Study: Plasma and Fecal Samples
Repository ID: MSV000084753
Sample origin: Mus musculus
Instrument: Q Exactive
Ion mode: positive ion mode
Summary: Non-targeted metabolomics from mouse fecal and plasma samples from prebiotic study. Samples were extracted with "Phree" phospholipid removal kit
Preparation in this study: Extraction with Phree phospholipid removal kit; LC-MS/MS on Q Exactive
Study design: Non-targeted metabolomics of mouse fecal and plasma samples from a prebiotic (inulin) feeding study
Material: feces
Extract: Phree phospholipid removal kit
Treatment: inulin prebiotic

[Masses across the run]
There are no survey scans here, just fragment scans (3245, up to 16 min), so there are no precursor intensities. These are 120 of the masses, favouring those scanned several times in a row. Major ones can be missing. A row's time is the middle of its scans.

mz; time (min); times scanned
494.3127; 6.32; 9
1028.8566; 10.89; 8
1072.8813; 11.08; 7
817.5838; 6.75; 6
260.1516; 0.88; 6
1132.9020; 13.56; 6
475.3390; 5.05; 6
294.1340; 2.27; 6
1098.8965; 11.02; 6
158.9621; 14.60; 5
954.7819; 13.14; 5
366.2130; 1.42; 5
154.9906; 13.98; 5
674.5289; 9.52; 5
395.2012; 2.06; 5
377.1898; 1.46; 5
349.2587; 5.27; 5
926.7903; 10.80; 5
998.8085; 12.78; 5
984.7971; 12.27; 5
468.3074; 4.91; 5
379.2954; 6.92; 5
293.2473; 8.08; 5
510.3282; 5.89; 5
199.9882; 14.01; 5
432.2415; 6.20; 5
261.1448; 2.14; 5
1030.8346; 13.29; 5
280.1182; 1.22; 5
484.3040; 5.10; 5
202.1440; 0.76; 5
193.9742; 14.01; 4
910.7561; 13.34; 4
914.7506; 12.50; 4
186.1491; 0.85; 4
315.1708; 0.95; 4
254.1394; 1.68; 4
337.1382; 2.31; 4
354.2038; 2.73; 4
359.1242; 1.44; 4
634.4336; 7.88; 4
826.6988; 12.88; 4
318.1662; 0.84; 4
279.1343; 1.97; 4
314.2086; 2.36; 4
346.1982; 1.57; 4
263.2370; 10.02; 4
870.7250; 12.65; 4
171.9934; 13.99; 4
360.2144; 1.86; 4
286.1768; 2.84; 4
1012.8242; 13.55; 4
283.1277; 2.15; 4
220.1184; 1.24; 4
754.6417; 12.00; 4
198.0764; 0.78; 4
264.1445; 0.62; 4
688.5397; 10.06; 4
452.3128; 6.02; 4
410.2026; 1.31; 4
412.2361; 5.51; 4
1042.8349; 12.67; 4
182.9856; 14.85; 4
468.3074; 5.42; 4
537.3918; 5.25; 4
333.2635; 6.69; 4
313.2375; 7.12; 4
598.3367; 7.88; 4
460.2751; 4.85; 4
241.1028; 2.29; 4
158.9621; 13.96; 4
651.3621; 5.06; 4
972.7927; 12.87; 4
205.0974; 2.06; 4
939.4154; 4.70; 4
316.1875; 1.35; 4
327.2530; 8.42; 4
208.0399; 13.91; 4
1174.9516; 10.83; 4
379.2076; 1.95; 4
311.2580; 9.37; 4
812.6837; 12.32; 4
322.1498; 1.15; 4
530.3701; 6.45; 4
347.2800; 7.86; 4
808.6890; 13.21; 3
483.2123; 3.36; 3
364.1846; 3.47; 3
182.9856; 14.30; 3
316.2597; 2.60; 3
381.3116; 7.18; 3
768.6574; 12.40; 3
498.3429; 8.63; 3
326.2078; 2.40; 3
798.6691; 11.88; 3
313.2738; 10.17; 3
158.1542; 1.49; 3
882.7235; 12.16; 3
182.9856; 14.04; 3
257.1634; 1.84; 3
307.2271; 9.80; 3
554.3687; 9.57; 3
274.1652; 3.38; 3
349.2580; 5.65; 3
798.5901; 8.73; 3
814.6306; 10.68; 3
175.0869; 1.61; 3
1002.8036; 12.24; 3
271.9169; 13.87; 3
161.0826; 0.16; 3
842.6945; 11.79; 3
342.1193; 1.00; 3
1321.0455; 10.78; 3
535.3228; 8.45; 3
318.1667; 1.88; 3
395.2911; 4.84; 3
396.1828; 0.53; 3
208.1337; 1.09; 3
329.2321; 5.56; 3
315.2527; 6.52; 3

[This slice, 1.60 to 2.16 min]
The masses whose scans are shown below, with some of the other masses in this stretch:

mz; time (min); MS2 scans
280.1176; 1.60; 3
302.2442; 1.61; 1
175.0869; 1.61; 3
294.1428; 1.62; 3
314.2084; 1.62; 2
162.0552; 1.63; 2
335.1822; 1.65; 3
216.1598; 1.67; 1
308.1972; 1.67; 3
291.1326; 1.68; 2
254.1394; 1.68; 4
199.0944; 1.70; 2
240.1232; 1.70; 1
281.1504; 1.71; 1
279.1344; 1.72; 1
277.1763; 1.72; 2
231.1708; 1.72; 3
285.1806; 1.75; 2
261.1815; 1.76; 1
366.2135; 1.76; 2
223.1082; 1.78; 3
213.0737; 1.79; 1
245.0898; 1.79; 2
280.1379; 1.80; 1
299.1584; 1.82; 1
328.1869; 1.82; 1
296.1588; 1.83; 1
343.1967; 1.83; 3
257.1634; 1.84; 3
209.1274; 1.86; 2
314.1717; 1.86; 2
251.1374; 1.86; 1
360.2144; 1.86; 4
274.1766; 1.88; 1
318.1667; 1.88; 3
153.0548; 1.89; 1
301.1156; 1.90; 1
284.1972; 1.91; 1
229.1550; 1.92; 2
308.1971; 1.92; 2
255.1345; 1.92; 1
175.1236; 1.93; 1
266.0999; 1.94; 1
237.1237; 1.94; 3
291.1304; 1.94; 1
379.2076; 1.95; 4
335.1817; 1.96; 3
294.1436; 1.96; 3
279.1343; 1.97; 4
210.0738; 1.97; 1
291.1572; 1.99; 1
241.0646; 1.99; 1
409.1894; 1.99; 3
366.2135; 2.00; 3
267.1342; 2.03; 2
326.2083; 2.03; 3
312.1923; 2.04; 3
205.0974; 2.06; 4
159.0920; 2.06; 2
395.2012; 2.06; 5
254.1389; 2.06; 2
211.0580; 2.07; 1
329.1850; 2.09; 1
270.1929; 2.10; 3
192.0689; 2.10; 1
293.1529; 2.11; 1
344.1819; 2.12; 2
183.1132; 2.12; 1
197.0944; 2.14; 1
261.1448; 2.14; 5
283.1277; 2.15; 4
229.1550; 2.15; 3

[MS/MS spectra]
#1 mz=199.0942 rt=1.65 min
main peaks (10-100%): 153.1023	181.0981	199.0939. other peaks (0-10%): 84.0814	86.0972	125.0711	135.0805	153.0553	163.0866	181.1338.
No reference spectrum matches. No confident formula. By mass alone: 153.0553 C8H9O3+.

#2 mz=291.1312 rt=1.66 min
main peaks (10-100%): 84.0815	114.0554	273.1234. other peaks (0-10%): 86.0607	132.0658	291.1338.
Ion formula probably C13H20N2NaO4+. This ion alone may not settle the call.
Peak assignments: 291.1338 = C13H20N2NaO4+ precursor | 132.0658 = C5H10NO3+ | 114.0554 = C5H8NO2+ | 86.0607 = C4H8NO+ | 84.0815 = C5H10N+

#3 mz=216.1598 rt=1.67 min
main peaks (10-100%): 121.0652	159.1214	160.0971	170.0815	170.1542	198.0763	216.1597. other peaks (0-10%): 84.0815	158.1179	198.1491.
C11H22NO3+; most likely C11H21NO3 as [M+H]+. No structure assigned.
Peak assignments: 216.1597 = C11H22NO3+ precursor | 198.1491 = C11H20NO2+ (H2O lost) | 170.1542 = C10H20NO+ (CH2O2 lost) | 160.0971 = C7H14NO3+ (C4H8 lost) | 158.1179 = C8H16NO2+ (C3H6O lost) | 121.0652 = C8H9O+ | 84.0815 = C5H10N+

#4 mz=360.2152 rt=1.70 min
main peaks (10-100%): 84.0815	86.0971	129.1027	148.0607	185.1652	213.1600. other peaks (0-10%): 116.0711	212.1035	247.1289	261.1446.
C16H30N3O6+; most likely C16H29N3O6 as [M+H]+. No structure assigned.
Peak assignments: 261.1446 = C11H21N2O5+ (C5H9NO lost) | 247.1289 = C10H19N2O5+ | 213.1600 = C11H21N2O2+ | 212.1035 = C9H14N3O3+ | 185.1652 = C10H21N2O+ | 148.0607 = C5H10NO4+ | 129.1027 = C6H13N2O+ | 116.0711 = C5H10NO2+ | 86.0971 = C5H12N+ | 84.0815 = C5H10N+
Candidates for C16H29N3O6 [M+H]+, with the chance of each: Leu-Val-Glu, CC(C)CC(N)C(=O)NC(C(=O)NC(CCC(=O)O)C(=O)O)C(C)C 18% | Ile-Val-Glu, CCC(C)C(N)C(=O)NC(C(=O)NC(CCC(=O)O)C(=O)O)C(C)C 9% | Val-Leu-Glu, CC(C)CC(NC(=O)C(N)C(C)C)C(=O)NC(CCC(=O)O)C(=O)O 4% | other 69%

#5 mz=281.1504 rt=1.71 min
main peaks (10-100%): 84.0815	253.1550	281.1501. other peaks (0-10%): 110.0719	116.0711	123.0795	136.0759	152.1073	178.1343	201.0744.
Tentatively 2-(5-aminopentanoylamino)-3-(4-hydroxyphenyl)propanoic acid, NCCCCC(=O)NC(Cc1ccc(O)cc1)C(=O)O (C14H20N2O4, [M+H]+). This scan alone may not settle the call.
Peak assignments: 281.1501 = C14H21N2O4+ precursor | 253.1550 = C13H21N2O3+ (CO lost) | 152.1073 = C9H14NO+ | 136.0759 = C8H10NO+ | 116.0711 = C5H10NO2+ | 84.0815 = C5H10N+
Candidates for C14H20N2O4 [M+H]+, with the chance of each: 2-(5-aminopentanoylamino)-3-(4-hydroxyphenyl)propanoic acid, NCCCCC(=O)NC(Cc1ccc(O)cc1)C(=O)O 51% | other 49%

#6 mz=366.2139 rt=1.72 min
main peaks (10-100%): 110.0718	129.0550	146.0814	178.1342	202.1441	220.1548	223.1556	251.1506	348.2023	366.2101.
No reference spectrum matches. No confident formula. By mass alone: 146.0814 C6H12NO3+, 129.0550 C6H9O3+.

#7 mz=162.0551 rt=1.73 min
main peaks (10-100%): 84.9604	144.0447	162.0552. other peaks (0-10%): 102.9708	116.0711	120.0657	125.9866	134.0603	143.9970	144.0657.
C9H8NO2+; most likely C9H7NO2 as [M+H]+. No structure assigned.

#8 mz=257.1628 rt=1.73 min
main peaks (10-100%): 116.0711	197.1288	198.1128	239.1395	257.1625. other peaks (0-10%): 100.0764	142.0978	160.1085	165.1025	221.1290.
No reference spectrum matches. No confident formula. By mass alone: 160.1085 C6H14N3O2+, 142.0978 C6H12N3O+, 116.0711 C5H10NO2+, 100.0764 C5H10NO+.

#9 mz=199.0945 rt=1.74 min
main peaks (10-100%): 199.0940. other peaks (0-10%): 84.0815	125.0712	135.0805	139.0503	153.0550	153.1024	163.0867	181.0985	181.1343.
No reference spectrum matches. No confident formula. By mass alone: 153.0550 C8H9O3+, 139.0503 C6H7N2O2+, 125.0712 C6H9N2O+.

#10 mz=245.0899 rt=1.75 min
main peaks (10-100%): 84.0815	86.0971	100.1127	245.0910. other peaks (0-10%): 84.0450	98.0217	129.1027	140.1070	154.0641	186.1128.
C11H14N2NaO3+; most likely C11H14N2O3 as [M+Na]+. No structure assigned.
Peak assignments: 245.0910 = C11H14N2NaO3+ precursor | 140.1070 = C8H14NO+ | 98.0217 = C2H5NNaO2+ | 86.0971 = C5H12N+ | 84.0815 = C5H10N+ | 84.0450 = C4H6NO+
Candidates for C11H14N2O3 [M+Na]+, with the chance of each: Glycyl-phenylalanine, NCC(=O)NC(Cc1ccccc1)C(=O)O 19% | other 81%

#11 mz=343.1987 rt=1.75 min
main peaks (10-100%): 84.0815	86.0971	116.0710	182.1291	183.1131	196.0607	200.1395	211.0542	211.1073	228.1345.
[M+H]+ of C15H26N4O5; a weak lead is Leu-Asn-Pro, CC(C)CC(N)C(=O)NC(CC(N)=O)C(=O)N1CCCC1C(=O)O or something close to it.
Peak assignments: 228.1345 = C10H18N3O3+ | 211.1073 = C10H15N2O3+ | 200.1395 = C9H18N3O2+ | 196.0607 = C9H10NO4+ | 183.1131 = C9H15N2O2+ | 182.1291 = C9H16N3O+ | 116.0710 = C5H10NO2+ | 86.0971 = C5H12N+ | 84.0815 = C5H10N+

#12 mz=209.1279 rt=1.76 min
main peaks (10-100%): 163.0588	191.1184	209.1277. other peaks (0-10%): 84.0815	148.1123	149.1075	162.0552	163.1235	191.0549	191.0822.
Ion formula C11H17N2O2+; adduct and structure open. This scan alone may not settle the call.

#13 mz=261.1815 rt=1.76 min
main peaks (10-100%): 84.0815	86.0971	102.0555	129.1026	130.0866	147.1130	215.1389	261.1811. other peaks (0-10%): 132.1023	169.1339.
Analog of Lys-C4:0 (CCCC(=O)NC(CCCCN)C(=O)O); mass difference +44.0262, +C2H4O. 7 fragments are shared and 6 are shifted. Ion C12H25N2O4+, neutral C12H24N2O4. The formula is firmer than the structure.
Peak assignments: 261.1811 = C12H25N2O4+ precursor | 147.1130 = C6H15N2O2+ | 132.1023 = C6H14NO2+ | 130.0866 = C6H12NO2+ | 129.1026 = C6H13N2O+ | 86.0971 = C5H12N+ | 84.0815 = C5H10N+

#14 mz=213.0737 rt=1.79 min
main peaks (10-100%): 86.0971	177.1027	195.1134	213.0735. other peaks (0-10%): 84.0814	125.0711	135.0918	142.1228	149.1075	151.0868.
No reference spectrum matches. No confident formula.

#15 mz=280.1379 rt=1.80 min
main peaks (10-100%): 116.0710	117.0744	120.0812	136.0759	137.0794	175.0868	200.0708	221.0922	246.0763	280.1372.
[M+H]+ of C14H18N2O4; a weak lead is tyrosyl-proline, NC(Cc1ccc(O)cc1)C(=O)N1CCCC1C(=O)O or something close to it. What was isolated is the M+1 isotope of that ion.

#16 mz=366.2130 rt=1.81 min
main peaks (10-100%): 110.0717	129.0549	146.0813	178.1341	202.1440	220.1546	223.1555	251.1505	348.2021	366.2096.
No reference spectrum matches. Ranked ion formulas (unconfirmed): C16H32NO8+, score 0.85. Assuming C16H32NO8+: assigned ions: 348.2021 C16H30NO7+, 251.1505 C11H23O6+, 223.1555 C10H23O5+, 220.1546 C10H22NO4+, 202.1440 C10H20NO3+, 146.0813 C6H12NO3+, 129.0549 C6H9O3+. Mass differences fit H2O to 348.2021, C6H10O4 to 220.1546.

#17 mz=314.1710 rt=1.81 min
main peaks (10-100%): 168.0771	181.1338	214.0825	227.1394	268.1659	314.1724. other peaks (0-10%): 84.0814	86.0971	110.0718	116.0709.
Ion formula probably C14H24N3O5+. The call may need more than this one scan.
Peak assignments: 314.1724 = C14H24N3O5+ precursor | 268.1659 = C13H22N3O3+ (CH2O2 lost) | 227.1394 = C11H19N2O3+ (C3H5NO2 lost) | 214.0825 = C8H12N3O4+ | 181.1338 = C10H17N2O+ | 168.0771 = C7H10N3O2+ | 116.0709 = C5H10NO2+ | 110.0718 = C5H8N3+ | 86.0971 = C5H12N+ | 84.0814 = C5H10N+
Candidates for C14H23N3O5 [M+H]+, with the chance of each: Pro-Pro-Thr, CC(O)C(NC(=O)C1CCCN1C(=O)C1CCCN1)C(=O)O 41% | other 59%

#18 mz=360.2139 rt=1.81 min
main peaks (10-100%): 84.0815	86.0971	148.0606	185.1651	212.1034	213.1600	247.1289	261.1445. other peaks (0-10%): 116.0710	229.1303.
C16H30N3O6+; most likely C16H29N3O6 as [M+H]+. No structure assigned.
Peak assignments: 261.1445 = C11H21N2O5+ (C5H9NO lost) | 247.1289 = C10H19N2O5+ | 213.1600 = C11H21N2O2+ | 212.1034 = C9H14N3O3+ | 185.1651 = C10H21N2O+ | 148.0606 = C5H10NO4+ | 116.0710 = C5H10NO2+ | 86.0971 = C5H12N+ | 84.0815 = C5H10N+
Candidates for C16H29N3O6 [M+H]+, with the chance of each: Leu-Val-Glu, CC(C)CC(N)C(=O)NC(C(=O)NC(CCC(=O)O)C(=O)O)C(C)C 18% | Ile-Val-Glu, CCC(C)C(N)C(=O)NC(C(=O)NC(CCC(=O)O)C(=O)O)C(C)C 9% | Val-Leu-Glu, CC(C)CC(NC(=O)C(N)C(C)C)C(=O)NC(CCC(=O)O)C(=O)O 4% | other 69%

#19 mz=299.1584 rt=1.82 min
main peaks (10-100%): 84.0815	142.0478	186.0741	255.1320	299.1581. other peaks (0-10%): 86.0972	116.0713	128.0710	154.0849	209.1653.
Ion formula C12H24N2NaO5+; adduct and structure open. This ion alone may not settle the call.
Peak assignments: 299.1581 = C12H24N2NaO5+ precursor | 255.1320 = C10H20N2NaO4+ (C2H4O lost) | 186.0741 = C6H13NNaO4+ | 154.0849 = C6H13NNaO2+ | 142.0478 = C4H9NNaO3+ | 128.0710 = C6H10NO2+ | 116.0713 = C5H10NO2+ | 86.0972 = C5H12N+ | 84.0815 = C5H10N+

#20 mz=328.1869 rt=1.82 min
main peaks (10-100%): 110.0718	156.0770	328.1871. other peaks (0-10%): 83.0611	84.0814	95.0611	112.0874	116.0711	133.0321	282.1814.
Ion formula probably C15H26N3O5+.
Peak assignments: 328.1871 = C15H26N3O5+ precursor | 282.1814 = C14H24N3O3+ (CH2O2 lost) | 156.0770 = C6H10N3O2+ | 116.0711 = C5H10NO2+ | 112.0874 = C5H10N3+ | 110.0718 = C5H8N3+ | 95.0611 = C5H7N2+ | 84.0814 = C5H10N+ | 83.0611 = C4H7N2+

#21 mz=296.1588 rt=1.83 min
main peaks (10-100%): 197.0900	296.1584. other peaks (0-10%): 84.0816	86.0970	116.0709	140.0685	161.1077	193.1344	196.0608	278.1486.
[M+Na]+ of C12H23N3O4; a weak lead is Gly-Val-Val, CC(C)C(NC(=O)C(NC(=O)CN)C(C)C)C(=O)O or something close to it. This ion alone may not settle the call.
Peak assignments: 296.1584 = C12H23N3NaO4+ precursor | 278.1486 = C12H21N3NaO3+ (H2O lost) | 197.0900 = C7H14N2NaO3+ (C5H9NO lost) | 193.1344 = C11H17N2O+ | 161.1077 = C10H13N2+ | 140.0685 = C5H11NNaO2+ | 116.0709 = C5H10NO2+ | 86.0970 = C5H12N+ | 84.0816 = C5H10N+

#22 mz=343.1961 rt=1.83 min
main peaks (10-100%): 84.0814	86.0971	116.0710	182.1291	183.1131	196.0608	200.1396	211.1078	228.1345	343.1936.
[M+H]+ of C15H26N4O5; a weak lead is Leu-Asn-Pro, CC(C)CC(N)C(=O)NC(CC(N)=O)C(=O)N1CCCC1C(=O)O or something close to it.
Peak assignments: 228.1345 = C10H18N3O3+ | 211.1078 = C10H15N2O3+ | 200.1396 = C9H18N3O2+ | 196.0608 = C9H10NO4+ | 183.1131 = C9H15N2O2+ | 182.1291 = C9H16N3O+ | 116.0710 = C5H10NO2+ | 86.0971 = C5H12N+ | 84.0814 = C5H10N+

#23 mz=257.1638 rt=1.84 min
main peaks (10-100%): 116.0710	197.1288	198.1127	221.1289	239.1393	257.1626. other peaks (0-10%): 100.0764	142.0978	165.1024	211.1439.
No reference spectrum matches. No confident formula. By mass alone: 100.0764 C5H10NO+.

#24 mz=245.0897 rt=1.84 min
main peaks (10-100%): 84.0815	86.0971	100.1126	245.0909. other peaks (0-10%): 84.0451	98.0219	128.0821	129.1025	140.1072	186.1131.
C11H14N2NaO3+; most likely C11H14N2O3 as [M+Na]+. No structure assigned.
Peak assignments: 245.0909 = C11H14N2NaO3+ precursor | 140.1072 = C8H14NO+ | 98.0219 = C2H5NNaO2+ | 86.0971 = C5H12N+ | 84.0815 = C5H10N+ | 84.0451 = C4H6NO+
Candidates for C11H14N2O3 [M+Na]+, with the chance of each: Glycyl-phenylalanine, NCC(=O)NC(Cc1ccccc1)C(=O)O 19% | other 81%

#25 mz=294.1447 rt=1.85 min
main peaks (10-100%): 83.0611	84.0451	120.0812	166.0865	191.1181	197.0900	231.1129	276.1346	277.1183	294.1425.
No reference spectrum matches. No confident formula. Mass differences fit NH3 to 277.1183, H2O to 276.1346. By mass alone: 120.0812 C8H10N+, 84.0451 C4H6NO+, 83.0611 C4H7N2+.

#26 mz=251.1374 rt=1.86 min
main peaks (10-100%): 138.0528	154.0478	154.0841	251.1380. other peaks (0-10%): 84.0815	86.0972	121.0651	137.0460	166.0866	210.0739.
C11H20N2NaO3+; most likely C11H20N2O3 as [M+Na]+. No structure assigned. This ion alone may not settle the call.
Peak assignments: 251.1380 = C11H20N2NaO3+ precursor | 166.0866 = C9H12NO2+ | 154.0841 = C6H13NNaO2+ (C5H7NO lost) | 154.0478 = C5H9NNaO3+ (C6H11N lost) | 138.0528 = C5H9NNaO2+ | 121.0651 = C8H9O+ | 86.0972 = C5H12N+ | 84.0815 = C5H10N+

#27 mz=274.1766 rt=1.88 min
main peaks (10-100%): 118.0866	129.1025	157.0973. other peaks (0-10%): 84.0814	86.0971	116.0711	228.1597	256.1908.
Comes out with scan 21, and together they fit one molecule, C12H23N3O4, as [M+Na]+ there and [M+H]+ here. [M+H]+ of C12H23N3O4; a weak lead is Gly-Val-Val, CC(C)C(NC(=O)C(NC(=O)CN)C(C)C)C(=O)O or something close to it.
Peak assignments: 157.0973 = C7H13N2O2+ | 129.1025 = C6H13N2O+ | 118.0866 = C5H12NO2+

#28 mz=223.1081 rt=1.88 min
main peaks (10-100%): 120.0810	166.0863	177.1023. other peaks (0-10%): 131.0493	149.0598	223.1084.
Appears at about the same time as scan 10, and together they fit one molecule, C11H14N2O3, as [M+Na]+ there and [M+H]+ here. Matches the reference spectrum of Glycyl-L-phenylalanine. Formula C11H14N2O3, ion [M+H]+, structure C(c1ccccc1)C(NC(=O)CN)C(=O)O.
Peak assignments: 223.1084 = C11H15N2O3+ precursor | 177.1023 = C10H13N2O+ (CH2O2 lost) | 166.0863 = C9H12NO2+ (*NC(Cc1ccccc1)C(=O)O) | 149.0598 = C9H9O2+ (*C(Cc1ccccc1)C(=O)O) | 131.0493 = C9H7O+ (C2H8N2O2 lost) | 120.0810 = C8H10N+ phenylalanine immonium

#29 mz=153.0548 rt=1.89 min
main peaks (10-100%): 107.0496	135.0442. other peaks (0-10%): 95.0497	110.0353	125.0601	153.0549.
C8H9O3+; most likely C8H8O3 as [M+H]+. No structure assigned.
Peak assignments: 153.0549 = C8H9O3+ precursor | 135.0442 = C8H7O2+ (H2O lost) | 107.0496 = C7H7O+ (CH2O2 lost) | 95.0497 = C6H7O+ (C2H2O2 lost)
Candidates for C8H8O3 [M+H]+, with the chance of each: 2,4'-dihydroxyacetophenone, O=C(CO)c1ccc(O)cc1 13% | 2',4'-dihydroxyacetophenone, CC(=O)c1ccc(O)cc1O 4% | other 83%

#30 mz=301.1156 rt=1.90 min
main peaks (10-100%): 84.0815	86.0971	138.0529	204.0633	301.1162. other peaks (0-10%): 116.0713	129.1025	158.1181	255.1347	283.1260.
C14H18N2NaO4+; most likely C14H18N2O4 as [M+Na]+. No structure assigned.
Peak assignments: 301.1162 = C14H18N2NaO4+ precursor | 204.0633 = C9H11NNaO3+ (C5H7NO lost) | 158.1181 = C8H16NO2+ | 138.0529 = C5H9NNaO2+ | 129.1025 = C6H13N2O+ | 116.0713 = C5H10NO2+ | 86.0971 = C5H12N+ | 84.0815 = C5H10N+
Candidates for C14H18N2O4 [M+Na]+, with the chance of each: prolyltyrosine, O=C(O)C(Cc1ccc(O)cc1)NC(=O)C1CCCN1 33% | tyrosyl-proline, NC(Cc1ccc(O)cc1)C(=O)N1CCCC1C(=O)O 3% | other 64%

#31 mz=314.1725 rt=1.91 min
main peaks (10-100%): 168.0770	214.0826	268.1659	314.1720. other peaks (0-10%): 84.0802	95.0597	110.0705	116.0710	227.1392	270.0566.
Ion formula probably C14H24N3O5+. The call may need more than this one scan.
Peak assignments: 314.1720 = C14H24N3O5+ precursor | 268.1659 = C13H22N3O3+ (CH2O2 lost) | 227.1392 = C11H19N2O3+ (C3H5NO2 lost) | 214.0826 = C8H12N3O4+ | 168.0770 = C7H10N3O2+ | 116.0710 = C5H10NO2+ | 95.0597 = C5H7N2+ | 84.0802 = C5H10N+
Candidates for C14H23N3O5 [M+H]+, with the chance of each: Pro-Pro-Thr, CC(O)C(NC(=O)C1CCCN1C(=O)C1CCCN1)C(=O)O 35% | other 65%

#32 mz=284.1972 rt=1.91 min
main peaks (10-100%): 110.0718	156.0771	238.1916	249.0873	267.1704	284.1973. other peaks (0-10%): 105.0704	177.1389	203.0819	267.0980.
C14H26N3O3+; most likely C14H25N3O3 as [M+H]+. No structure assigned. Likely class: Carboxylic acids and derivatives.
Peak assignments: 284.1973 = C14H26N3O3+ precursor | 267.1704 = C14H23N2O3+ (NH3 lost) | 238.1916 = C13H24N3O+ (CH2O2 lost) | 177.1389 = C11H17N2+ | 156.0771 = C6H10N3O2+ | 110.0718 = C5H8N3+ | 105.0704 = C8H9+

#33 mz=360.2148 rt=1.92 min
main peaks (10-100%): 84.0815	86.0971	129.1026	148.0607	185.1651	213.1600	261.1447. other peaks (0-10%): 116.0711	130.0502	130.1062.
C16H30N3O6+; most likely C16H29N3O6 as [M+H]+. No structure assigned.
Peak assignments: 261.1447 = C11H21N2O5+ (C5H9NO lost) | 213.1600 = C11H21N2O2+ | 185.1651 = C10H21N2O+ | 148.0607 = C5H10NO4+ | 130.0502 = C5H8NO3+ | 129.1026 = C6H13N2O+ | 116.0711 = C5H10NO2+ | 86.0971 = C5H12N+ | 84.0815 = C5H10N+
Candidates for C16H29N3O6 [M+H]+, with the chance of each: Leu-Val-Glu, CC(C)CC(N)C(=O)NC(C(=O)NC(CCC(=O)O)C(=O)O)C(C)C 18% | Ile-Val-Glu, CCC(C)C(N)C(=O)NC(C(=O)NC(CCC(=O)O)C(=O)O)C(C)C 9% | Val-Leu-Glu, CC(C)CC(NC(=O)C(N)C(C)C)C(=O)NC(CCC(=O)O)C(=O)O 4% | other 69%

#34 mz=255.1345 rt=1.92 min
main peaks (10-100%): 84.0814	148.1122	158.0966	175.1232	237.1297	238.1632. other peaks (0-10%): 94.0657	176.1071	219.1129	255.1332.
Tentatively pyrraline, NC(CCCCn1c(C=O)ccc1CO)C(=O)O (C12H18N2O4, [M+H]+). Likely class: Carboxylic acids and derivatives.
Peak assignments: 255.1332 = C12H19N2O4+ precursor | 219.1129 = C12H15N2O2+ (2 H2O lost) | 176.1071 = C11H14NO+ (CH5NO3 lost) | 175.1232 = C11H15N2+ (CH4O4 lost) | 158.0966 = C11H12N+ | 148.1122 = C10H14N+ | 94.0657 = C6H8N+ | 84.0814 = C5H10N+
Candidates for C12H18N2O4 [M+H]+, with the chance of each: pyrraline, NC(CCCCn1c(C=O)ccc1CO)C(=O)O 69% | NC(CCCCc1cc(CO)[nH]c1C=O)C(=O)O 4% | other 27%

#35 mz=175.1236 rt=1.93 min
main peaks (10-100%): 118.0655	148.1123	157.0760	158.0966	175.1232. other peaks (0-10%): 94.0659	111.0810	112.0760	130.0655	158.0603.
Ion formula probably C11H15N2+.
Peak assignments: 175.1232 = C11H15N2+ precursor | 158.0966 = C11H12N+ (NH3 lost) | 148.1123 = C10H14N+ (HCN lost) | 130.0655 = C9H8N+ (C2H7N lost) | 118.0655 = C8H8N+ (C3H7N lost) | 94.0659 = C6H8N+ (C5H7N lost)

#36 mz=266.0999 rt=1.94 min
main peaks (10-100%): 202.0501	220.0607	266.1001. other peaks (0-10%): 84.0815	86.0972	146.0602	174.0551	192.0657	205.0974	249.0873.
Ion formula probably C11H17NNaO5+. This ion alone may not settle the call.

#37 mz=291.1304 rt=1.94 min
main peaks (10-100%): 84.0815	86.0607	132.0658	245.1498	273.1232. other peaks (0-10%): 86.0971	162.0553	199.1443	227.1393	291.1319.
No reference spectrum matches. Ranked ion formulas (unconfirmed): C10H19N4O6+, score 0.46. By mass alone: 132.0658 C5H10NO3+, 86.0607 C4H8NO+, 84.0815 C5H10N+.

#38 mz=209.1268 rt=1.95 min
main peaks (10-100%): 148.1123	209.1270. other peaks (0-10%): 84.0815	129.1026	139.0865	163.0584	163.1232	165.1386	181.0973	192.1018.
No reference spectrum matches. No confident formula. By mass alone: 165.1386 C10H17N2+, 163.1232 C10H15N2+, 148.1123 C10H14N+, 129.1026 C6H13N2O+, 84.0815 C5H10N+.

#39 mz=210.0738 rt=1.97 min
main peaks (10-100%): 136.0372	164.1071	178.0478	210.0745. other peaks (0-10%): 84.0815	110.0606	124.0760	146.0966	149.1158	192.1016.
Ion formula probably C8H13NNaO4+.
Peak assignments: 210.0745 = C8H13NNaO4+ precursor | 178.0478 = C7H9NNaO3+ (CH4O lost) | 136.0372 = C5H7NNaO2+ (C3H6O2 lost) | 124.0760 = C7H10NO+ (CH3NaO3 lost) | 110.0606 = C6H8NO+

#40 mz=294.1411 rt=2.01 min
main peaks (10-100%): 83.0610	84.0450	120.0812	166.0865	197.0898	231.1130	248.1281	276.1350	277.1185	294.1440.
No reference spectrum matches. No confident formula. By mass alone: 120.0812 C8H10N+, 84.0450 C4H6NO+, 83.0610 C4H7N2+.

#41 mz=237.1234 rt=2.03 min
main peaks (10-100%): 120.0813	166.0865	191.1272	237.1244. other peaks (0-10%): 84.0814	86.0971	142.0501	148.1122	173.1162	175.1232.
C12H17N2O3+; most likely C12H16N2O3 as [M+H]+. No structure assigned.
Peak assignments: 237.1244 = C12H17N2O3+ precursor | 175.1232 = C11H15N2+ (CH2O3 lost) | 166.0865 = C9H12NO2+ (C3H5NO lost) | 148.1122 = C10H14N+ (C2H3NO3 lost) | 120.0813 = C8H10N+ | 86.0971 = C5H12N+ | 84.0814 = C5H10N+
Candidates for C12H16N2O3 [M+H]+, with the chance of each: Ala-phe, CC(N)C(=O)NC(Cc1ccccc1)C(=O)O 29% | other 71%

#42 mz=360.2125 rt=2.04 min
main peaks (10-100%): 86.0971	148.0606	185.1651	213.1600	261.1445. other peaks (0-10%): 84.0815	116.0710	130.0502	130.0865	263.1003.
C16H30N3O6+; most likely C16H29N3O6 as [M+H]+. No structure assigned.
Peak assignments: 261.1445 = C11H21N2O5+ (C5H9NO lost) | 213.1600 = C11H21N2O2+ | 185.1651 = C10H21N2O+ | 148.0606 = C5H10NO4+ | 130.0502 = C5H8NO3+ | 116.0710 = C5H10NO2+ | 86.0971 = C5H12N+ | 84.0815 = C5H10N+
Candidates for C16H29N3O6 [M+H]+, with the chance of each: Leu-Val-Glu, CC(C)CC(N)C(=O)NC(C(=O)NC(CCC(=O)O)C(=O)O)C(C)C 18% | Ile-Val-Glu, CCC(C)C(N)C(=O)NC(C(=O)NC(CCC(=O)O)C(=O)O)C(C)C 9% | Val-Leu-Glu, CC(C)CC(NC(=O)C(N)C(C)C)C(=O)NC(CCC(=O)O)C(=O)O 4% | other 69%

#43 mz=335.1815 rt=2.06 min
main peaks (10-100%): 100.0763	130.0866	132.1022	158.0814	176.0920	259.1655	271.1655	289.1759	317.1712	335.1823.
C14H27N2O7+; most likely C14H26N2O7 as [M+H]+. No structure assigned.
Peak assignments: 335.1823 = C14H27N2O7+ precursor | 317.1712 = C14H25N2O6+ (H2O lost) | 289.1759 = C13H25N2O5+ (CH2O2 lost) | 271.1655 = C13H23N2O4+ (CH2O2 + H2O lost) | 259.1655 = C12H23N2O4+ (C2H4O3 lost) | 176.0920 = C7H14NO4+ | 158.0814 = C7H12NO3+ | 132.1022 = C6H14NO2+ | 130.0866 = C6H12NO2+ | 100.0763 = C5H10NO+

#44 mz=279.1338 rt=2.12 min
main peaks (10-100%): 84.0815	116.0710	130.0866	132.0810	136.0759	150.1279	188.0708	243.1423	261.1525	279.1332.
This mass peaks at the same time as that of scan 30, and the two masses fit one molecule, C14H18N2O4, as [M+Na]+ there and [M+H]+ here. So this ion is probably C14H19N2O4+.
Peak assignments: 279.1332 = C14H19N2O4+ precursor | 188.0708 = C11H10NO2+ (C3H9NO2 lost) | 150.1279 = C10H16N+ | 136.0759 = C8H10NO+ | 132.0810 = C9H10N+ | 130.0866 = C6H12NO2+ | 116.0710 = C5H10NO2+ | 84.0815 = C5H10N+

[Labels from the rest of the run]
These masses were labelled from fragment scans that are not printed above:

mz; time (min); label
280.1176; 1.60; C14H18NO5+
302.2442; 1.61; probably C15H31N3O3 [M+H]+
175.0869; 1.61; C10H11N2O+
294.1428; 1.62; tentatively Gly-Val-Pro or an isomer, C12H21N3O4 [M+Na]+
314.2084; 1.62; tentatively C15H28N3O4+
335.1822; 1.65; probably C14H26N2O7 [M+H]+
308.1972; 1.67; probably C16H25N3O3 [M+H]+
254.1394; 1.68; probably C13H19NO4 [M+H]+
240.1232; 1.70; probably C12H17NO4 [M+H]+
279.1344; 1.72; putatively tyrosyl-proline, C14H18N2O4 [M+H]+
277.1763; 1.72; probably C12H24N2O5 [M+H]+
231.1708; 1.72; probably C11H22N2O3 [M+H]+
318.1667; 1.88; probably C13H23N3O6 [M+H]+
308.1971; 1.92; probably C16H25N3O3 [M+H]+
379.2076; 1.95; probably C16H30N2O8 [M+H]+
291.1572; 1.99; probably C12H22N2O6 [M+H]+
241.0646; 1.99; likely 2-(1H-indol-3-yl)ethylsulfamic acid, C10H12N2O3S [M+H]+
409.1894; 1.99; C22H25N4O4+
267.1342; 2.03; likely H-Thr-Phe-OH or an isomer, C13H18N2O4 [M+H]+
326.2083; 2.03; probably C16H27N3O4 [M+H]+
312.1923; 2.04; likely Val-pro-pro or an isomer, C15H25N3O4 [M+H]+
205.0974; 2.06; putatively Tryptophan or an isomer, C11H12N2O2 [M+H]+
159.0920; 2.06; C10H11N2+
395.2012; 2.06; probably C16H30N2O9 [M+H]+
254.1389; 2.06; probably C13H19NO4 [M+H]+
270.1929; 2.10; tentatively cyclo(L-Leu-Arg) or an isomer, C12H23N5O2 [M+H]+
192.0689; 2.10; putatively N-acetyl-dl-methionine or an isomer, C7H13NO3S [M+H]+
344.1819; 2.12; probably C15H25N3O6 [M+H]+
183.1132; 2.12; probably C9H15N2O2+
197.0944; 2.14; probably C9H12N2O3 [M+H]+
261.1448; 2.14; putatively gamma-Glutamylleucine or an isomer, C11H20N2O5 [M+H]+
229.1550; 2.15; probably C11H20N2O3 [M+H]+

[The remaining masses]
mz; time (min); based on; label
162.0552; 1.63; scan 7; probably C9H7NO2 [M+H]+
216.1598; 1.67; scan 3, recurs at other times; probably C11H21NO3 [M+H]+ (perhaps background, or a peak's tail)
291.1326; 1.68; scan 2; tentatively C13H20N2NaO4+
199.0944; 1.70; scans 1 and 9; unassigned
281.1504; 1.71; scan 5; tentatively 2-(5-aminopentanoylamino)-3-(4-hydroxyphenyl)propanoic acid, C14H20N2O4 [M+H]+
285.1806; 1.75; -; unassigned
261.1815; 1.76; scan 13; C12H25N2O4+
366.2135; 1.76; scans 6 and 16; unassigned
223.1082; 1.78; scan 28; putatively Glycyl-L-phenylalanine, C11H14N2O3 [M+H]+
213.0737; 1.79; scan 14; unassigned
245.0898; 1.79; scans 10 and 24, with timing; probably [M+Na]+ of the molecule that gives 223.1082 (putatively Glycyl-L-phenylalanine)
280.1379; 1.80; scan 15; perhaps an isotope peak of C14H19N2O4+
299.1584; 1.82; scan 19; probably C12H24N2NaO5+
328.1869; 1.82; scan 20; tentatively C15H26N3O5+
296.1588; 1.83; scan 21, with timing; probably [M+Na]+ of the molecule that gives 274.1766 (tentatively Gly-Val-Val or an isomer)
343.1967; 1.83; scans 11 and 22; tentatively Leu-Asn-Pro or an isomer, C15H26N4O5 [M+H]+
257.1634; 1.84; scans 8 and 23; unassigned
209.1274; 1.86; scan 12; probably C11H17N2O2+
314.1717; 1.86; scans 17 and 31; tentatively C14H24N3O5+
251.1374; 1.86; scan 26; probably C11H20N2O3 [M+Na]+
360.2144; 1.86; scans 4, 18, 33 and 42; probably C16H29N3O6 [M+H]+
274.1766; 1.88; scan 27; tentatively Gly-Val-Val or an isomer, C12H23N3O4 [M+H]+
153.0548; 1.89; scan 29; probably C8H8O3 [M+H]+
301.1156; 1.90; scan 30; probably C14H18N2O4 [M+Na]+
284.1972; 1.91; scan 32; probably C14H25N3O3 [M+H]+
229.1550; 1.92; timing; probably [M+H]+ of the molecule that gives 251.1374 (C11H20N2O3)
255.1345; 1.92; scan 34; tentatively pyrraline, C12H18N2O4 [M+H]+
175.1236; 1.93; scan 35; tentatively C11H15N2+
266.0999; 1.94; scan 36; tentatively C11H17NNaO5+
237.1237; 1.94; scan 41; probably C12H16N2O3 [M+H]+
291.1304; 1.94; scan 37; unassigned
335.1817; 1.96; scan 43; probably C14H26N2O7 [M+H]+
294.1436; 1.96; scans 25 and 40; unassigned
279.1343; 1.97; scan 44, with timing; probably [M+H]+ of the molecule that gives 301.1156 (C14H18N2O4)
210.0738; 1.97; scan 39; tentatively C8H13NNaO4+
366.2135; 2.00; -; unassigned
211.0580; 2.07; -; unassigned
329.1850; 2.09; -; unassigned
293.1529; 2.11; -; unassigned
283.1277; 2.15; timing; probably [M+Na]+ of the molecule that gives 261.1448 (putatively gamma-Glutamylleucine or an isomer)

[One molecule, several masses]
- At 1.78 min, 2 masses probably come from one molecule, putatively Glycyl-L-phenylalanine (C11H14N2O3): 223.1082 [M+H]+ and 245.0898 [M+Na]+.
- At 1.86 min, 2 masses probably come from one molecule, C11H20N2O3: 251.1374 [M+Na]+ and 229.1550 [M+H]+.
- At 1.88 min, 2 masses probably come from one molecule, tentatively Gly-Val-Val or an isomer (C12H23N3O4): 274.1766 [M+H]+ and 296.1588 [M+Na]+.
- At 1.90 min, 2 masses probably come from one molecule, C14H18N2O4: 301.1156 [M+Na]+ and 279.1343 [M+H]+.
- At 2.14 min, 2 masses probably come from one molecule, putatively gamma-Glutamylleucine or an isomer (C11H20N2O5): 261.1448 [M+H]+ and 283.1277 [M+Na]+.